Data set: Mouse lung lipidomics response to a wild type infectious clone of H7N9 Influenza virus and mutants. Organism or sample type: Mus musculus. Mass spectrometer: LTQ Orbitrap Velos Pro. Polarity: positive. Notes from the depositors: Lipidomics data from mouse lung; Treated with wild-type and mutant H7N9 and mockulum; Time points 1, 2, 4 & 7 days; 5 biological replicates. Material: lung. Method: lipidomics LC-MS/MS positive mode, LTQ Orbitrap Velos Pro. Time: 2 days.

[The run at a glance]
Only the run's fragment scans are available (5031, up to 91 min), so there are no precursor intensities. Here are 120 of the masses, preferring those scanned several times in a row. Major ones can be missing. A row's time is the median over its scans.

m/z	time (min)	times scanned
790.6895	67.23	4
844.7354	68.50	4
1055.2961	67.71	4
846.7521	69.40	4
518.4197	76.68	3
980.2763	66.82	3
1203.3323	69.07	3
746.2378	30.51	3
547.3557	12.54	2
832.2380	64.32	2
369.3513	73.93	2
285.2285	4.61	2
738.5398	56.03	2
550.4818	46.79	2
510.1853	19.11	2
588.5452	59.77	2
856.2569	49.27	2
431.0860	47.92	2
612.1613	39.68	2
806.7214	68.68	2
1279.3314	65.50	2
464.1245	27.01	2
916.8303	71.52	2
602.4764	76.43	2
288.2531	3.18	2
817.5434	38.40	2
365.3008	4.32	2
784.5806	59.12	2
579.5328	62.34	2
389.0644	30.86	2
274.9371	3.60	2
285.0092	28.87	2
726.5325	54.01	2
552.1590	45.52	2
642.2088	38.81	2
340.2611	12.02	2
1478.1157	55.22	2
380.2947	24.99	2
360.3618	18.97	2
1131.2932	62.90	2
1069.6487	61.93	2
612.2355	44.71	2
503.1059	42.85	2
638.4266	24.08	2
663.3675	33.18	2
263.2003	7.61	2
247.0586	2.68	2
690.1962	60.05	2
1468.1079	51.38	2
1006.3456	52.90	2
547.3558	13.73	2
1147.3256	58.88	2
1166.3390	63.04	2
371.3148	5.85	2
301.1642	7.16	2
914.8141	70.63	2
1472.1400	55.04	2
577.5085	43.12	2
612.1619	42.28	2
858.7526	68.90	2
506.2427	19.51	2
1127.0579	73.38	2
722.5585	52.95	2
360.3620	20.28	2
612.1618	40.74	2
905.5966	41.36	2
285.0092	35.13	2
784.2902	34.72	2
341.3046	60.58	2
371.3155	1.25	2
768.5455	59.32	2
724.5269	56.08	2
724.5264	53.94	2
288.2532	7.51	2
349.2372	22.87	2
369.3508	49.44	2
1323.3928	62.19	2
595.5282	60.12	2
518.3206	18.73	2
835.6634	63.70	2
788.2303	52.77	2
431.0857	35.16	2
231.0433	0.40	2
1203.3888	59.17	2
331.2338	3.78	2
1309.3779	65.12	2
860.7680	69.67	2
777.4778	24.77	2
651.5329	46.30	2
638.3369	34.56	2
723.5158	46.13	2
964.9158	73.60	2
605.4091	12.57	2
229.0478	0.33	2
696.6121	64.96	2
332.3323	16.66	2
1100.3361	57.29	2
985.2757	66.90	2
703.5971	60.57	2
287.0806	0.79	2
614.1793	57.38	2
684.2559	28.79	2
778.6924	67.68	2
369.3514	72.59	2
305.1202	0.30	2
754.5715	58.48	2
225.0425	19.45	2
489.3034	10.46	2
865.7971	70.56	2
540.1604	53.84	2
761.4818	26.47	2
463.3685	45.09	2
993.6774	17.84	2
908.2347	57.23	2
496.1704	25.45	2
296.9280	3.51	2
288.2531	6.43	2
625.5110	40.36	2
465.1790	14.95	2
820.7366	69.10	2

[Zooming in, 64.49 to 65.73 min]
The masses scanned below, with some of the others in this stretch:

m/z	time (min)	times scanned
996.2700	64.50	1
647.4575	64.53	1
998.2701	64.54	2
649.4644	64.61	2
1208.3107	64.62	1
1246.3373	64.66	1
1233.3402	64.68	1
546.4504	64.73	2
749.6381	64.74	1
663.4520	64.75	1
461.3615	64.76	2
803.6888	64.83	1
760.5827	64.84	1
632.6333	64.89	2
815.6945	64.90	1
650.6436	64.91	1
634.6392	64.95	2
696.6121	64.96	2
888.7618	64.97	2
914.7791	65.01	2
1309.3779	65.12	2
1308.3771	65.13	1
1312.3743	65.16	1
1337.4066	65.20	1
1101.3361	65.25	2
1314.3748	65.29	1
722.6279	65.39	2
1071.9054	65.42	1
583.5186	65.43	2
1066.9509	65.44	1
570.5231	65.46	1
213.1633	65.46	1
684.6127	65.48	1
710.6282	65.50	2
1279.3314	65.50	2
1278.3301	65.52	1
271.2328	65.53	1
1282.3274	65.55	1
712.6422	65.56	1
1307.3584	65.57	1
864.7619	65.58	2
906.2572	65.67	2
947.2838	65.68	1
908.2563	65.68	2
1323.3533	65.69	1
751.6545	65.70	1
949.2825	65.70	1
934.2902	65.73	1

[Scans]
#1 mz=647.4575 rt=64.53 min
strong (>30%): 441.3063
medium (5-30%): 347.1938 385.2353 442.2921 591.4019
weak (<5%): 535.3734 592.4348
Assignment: The ion is C42H64O3P+. A better scan would help confirm this.

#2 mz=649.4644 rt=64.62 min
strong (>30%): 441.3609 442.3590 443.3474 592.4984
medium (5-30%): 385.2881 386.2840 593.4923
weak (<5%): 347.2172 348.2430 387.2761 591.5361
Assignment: Tentative composition C42H64O3P+. What was isolated is the M+2 isotope of that ion.

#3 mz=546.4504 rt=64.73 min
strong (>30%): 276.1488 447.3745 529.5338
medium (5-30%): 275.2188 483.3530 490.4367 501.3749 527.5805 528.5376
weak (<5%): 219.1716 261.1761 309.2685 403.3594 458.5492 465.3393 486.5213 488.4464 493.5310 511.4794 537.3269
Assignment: The ion is C34H60NO4+. A better scan would help confirm this.

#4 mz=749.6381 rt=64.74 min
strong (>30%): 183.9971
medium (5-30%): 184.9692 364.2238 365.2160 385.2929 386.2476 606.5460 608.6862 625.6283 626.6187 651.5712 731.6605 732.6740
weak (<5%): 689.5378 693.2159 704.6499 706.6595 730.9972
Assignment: Tentative composition C45H85N2O6+. This ion alone may not settle the call. Much of the strong signal is not assigned to this ion.

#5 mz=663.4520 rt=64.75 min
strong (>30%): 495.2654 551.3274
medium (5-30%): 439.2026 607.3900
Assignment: C42H63O4P, seen as [M+H]+. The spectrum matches Tris(2,4-di-tert-butylphenyl)phosphate, CC(C)(C)c1ccc(OP(=O)(Oc2ccc(C(C)(C)C)cc2C(C)(C)C)Oc2ccc(C(C)(C)C)cc2C(C)(C)C)c(C(C)(C)C)c1 (MSI level 2).
Fragment ions: 439.2026: C26H32O4P+; 495.2654: C30H40O4P+ (C12H24 lost); 551.3274: C34H48O4P+ (C8H16 lost); 607.3900: C38H56O4P+ (C4H8 lost)

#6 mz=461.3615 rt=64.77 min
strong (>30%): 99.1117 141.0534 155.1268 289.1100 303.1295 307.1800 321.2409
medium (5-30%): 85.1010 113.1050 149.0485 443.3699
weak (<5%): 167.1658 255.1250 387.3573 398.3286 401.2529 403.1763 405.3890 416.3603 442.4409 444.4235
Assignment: The ion is C29H49O4+. A better scan would help confirm this. Much of the strong signal is not assigned to this ion.

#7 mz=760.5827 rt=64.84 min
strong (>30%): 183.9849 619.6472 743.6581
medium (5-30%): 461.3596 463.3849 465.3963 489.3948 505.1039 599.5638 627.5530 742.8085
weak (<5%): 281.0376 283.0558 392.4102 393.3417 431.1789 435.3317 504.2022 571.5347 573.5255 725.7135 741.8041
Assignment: Tentative composition C42H83NO8P+. Much of the strong signal is not assigned to this ion.

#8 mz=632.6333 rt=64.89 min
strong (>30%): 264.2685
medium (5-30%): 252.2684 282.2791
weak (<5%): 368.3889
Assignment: ceramide; Cer 18:1;O2/24:0; C42H83NO3; [M+H-H2O]+. Double-bond positions are not determined.
Fragment ions: 252.2684: C17H34N+; 264.2685: C18H34N+; 282.2791: C18H36NO+

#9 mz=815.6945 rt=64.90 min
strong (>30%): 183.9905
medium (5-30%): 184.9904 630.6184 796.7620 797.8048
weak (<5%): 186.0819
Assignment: Tentative composition C47H96N2O6P+. A better scan would help confirm this.

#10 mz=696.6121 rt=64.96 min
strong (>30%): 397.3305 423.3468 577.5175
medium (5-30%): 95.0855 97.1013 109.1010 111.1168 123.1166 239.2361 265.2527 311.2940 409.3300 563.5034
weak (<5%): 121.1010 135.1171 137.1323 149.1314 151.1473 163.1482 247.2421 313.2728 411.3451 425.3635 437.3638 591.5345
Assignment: [M+NH4]+ of TG 39:1, C42H78O6 (rule-based lipid annotation). Sum composition; the individual chains are not resolved.
Fragment ions: 95.0855: C7H11+; 97.1013: C7H13+; 109.1010: C8H13+; 111.1168: C8H15+; 121.1010: C9H13+; 123.1166: C9H15+; 135.1171: C10H15+; 239.2361: C16H31O+; 265.2527: C18H33O+; 311.2940: C20H39O2+; 397.3305: C24H45O4+; 409.3300: C25H45O4+; 423.3468: C26H47O4+; 437.3638: C27H49O4+; 563.5034: C36H67O4+ (C6H15NO2 lost); 577.5175: C37H69O4+ (C5H13NO2 lost); 591.5345: C38H71O4+ (C4H11NO2 lost)

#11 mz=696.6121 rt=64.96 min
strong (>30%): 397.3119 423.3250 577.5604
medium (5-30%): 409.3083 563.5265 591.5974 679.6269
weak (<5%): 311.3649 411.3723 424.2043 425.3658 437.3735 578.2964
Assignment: The ion is C42H82NO6+. A better scan would help confirm this. Much of the strong signal is not assigned to this ion.

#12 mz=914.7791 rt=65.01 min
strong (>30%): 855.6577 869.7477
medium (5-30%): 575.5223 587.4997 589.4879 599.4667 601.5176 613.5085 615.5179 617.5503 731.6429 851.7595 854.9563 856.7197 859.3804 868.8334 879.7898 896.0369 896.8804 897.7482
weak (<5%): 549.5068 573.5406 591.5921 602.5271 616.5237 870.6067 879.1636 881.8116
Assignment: Tentative composition C57H104NO7+. The call may need more than this one scan.
Fragment ions: 575.5223: C34H71O6+; 599.4667: C38H63O5+; 601.5176: C39H69O4+; 613.5085: C39H67NO4+•; 615.5179: C36H71O7+; 617.5503: C40H73O4+; 869.7477: C55H99NO6+•

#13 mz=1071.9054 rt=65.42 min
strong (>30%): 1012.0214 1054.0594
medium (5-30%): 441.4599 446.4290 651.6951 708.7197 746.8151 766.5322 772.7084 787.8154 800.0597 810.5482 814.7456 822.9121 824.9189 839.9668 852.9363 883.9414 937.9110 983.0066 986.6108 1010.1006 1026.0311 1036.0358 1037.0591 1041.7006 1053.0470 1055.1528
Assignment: Tentative composition C72H120NaO4+. This ion alone may not settle the call. Much of the strong signal is not assigned to this ion.

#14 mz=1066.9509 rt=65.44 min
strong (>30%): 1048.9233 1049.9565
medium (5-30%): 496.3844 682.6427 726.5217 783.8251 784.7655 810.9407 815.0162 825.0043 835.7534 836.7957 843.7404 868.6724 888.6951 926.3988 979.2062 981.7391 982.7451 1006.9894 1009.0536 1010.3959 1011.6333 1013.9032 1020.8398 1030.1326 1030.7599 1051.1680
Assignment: Tentative composition C72H124NO4+. This ion alone may not settle the call.

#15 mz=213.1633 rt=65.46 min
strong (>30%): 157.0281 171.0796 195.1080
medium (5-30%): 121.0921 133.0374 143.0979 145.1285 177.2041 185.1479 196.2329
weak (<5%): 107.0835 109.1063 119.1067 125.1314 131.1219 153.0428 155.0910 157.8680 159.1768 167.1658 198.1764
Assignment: The ion is C16H21+. A better scan would help confirm this. Much of the strong signal is not assigned to this ion.

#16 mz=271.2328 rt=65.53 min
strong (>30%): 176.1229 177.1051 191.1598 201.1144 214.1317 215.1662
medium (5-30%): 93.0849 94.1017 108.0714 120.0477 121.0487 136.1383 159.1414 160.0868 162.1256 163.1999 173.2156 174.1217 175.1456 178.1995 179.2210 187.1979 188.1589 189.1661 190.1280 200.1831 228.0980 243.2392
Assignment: Precursor loses CO to 243.2392.

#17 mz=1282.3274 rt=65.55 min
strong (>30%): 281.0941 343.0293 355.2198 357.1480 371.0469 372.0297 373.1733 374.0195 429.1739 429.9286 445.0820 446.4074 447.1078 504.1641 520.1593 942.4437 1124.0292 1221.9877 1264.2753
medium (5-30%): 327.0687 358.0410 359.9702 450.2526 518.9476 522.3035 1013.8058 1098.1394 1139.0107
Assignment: Tentative composition C63H58Cl2N9O17+.
Fragment ions: 942.4437: C58H56N9O4+; 1098.1394: C52H34Cl2N7O17+ (C11H24N2 lost)

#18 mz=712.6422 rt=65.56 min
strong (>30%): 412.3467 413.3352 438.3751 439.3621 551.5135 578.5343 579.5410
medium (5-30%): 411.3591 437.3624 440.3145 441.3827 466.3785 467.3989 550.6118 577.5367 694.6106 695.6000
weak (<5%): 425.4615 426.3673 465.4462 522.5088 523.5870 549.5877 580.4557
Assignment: Tentative composition C43H86NO6+. A better scan would help confirm this.

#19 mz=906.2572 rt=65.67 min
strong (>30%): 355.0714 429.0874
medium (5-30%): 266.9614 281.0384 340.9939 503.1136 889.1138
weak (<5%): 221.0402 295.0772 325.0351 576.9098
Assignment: Likely siloxane background ion. A better scan would help confirm this.

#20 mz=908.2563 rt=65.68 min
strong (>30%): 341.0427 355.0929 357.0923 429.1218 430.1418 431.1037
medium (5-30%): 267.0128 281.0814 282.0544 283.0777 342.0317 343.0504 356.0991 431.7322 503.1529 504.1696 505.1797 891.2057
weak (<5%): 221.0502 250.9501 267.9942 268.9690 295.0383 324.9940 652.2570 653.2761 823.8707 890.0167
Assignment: Likely siloxane background ion. A better scan would help confirm this.

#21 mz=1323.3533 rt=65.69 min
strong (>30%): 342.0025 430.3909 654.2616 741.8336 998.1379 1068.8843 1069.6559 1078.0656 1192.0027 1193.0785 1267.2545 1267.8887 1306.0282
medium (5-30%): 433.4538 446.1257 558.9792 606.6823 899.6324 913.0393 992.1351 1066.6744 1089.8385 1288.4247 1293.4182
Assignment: Tentative composition C65H61Cl2N10O17+. This ion alone may not settle the call. Much of the strong signal is not assigned to this ion.

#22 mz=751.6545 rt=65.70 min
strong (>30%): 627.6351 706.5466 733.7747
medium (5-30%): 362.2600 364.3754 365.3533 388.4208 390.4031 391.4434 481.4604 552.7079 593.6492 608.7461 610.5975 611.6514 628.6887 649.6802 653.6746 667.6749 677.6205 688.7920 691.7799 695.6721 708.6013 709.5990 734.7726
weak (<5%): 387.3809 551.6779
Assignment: Tentative composition C45H87N2O6+. This ion alone may not settle the call.

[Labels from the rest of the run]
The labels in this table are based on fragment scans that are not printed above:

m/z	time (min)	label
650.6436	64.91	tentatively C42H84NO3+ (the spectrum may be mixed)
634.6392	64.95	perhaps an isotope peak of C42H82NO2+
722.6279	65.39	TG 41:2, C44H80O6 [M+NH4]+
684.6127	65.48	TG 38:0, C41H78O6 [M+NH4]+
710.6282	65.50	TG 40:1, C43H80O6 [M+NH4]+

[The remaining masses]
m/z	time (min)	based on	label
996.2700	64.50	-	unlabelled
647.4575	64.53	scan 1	probably C42H64O3P+
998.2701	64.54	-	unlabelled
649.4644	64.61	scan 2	perhaps an isotope peak of C42H64O3P+
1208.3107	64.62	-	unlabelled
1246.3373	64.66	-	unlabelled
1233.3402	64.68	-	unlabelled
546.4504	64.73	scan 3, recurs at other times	probably C34H60NO4+ (perhaps background, or a peak's tail)
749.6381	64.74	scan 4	tentatively C45H85N2O6+ (the spectrum may be mixed)
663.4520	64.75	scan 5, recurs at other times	putatively Tris(2,4-di-tert-butylphenyl)phosphate, C42H63O4P [M+H]+, usually a lab contaminant (perhaps background, or a peak's tail)
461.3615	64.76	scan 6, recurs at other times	probably C29H49O4+ (the spectrum may be mixed) (perhaps background, or a peak's tail)
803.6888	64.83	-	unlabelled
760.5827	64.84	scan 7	tentatively C42H83NO8P+ (the spectrum may be mixed)
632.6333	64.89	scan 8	Cer 18:1;O2/24:0, C42H83NO3 [M+H-H2O]+
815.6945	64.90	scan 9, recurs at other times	tentatively C47H96N2O6P+ (perhaps background, or a peak's tail)
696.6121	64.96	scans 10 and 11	TG 39:1, C42H78O6 [M+NH4]+
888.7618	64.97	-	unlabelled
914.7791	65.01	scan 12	tentatively C57H104NO7+
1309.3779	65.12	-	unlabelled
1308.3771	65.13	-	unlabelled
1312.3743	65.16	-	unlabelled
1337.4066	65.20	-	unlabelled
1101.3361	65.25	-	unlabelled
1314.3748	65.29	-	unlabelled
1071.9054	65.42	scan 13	tentatively C72H120NaO4+ (the spectrum may be mixed)
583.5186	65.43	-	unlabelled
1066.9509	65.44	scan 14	tentatively C72H124NO4+
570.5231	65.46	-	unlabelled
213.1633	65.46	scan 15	probably C16H21+ (the spectrum may be mixed)
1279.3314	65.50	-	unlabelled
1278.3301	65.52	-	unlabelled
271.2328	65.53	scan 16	unlabelled
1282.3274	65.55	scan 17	tentatively C63H58Cl2N9O17+
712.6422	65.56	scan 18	tentatively C43H86NO6+
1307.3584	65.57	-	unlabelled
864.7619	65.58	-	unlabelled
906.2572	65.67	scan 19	probably a siloxane background ion
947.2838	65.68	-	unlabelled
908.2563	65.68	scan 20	probably a siloxane background ion
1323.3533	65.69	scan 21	tentatively C65H61Cl2N10O17+ (the spectrum may be mixed)
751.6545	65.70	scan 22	tentatively C45H87N2O6+
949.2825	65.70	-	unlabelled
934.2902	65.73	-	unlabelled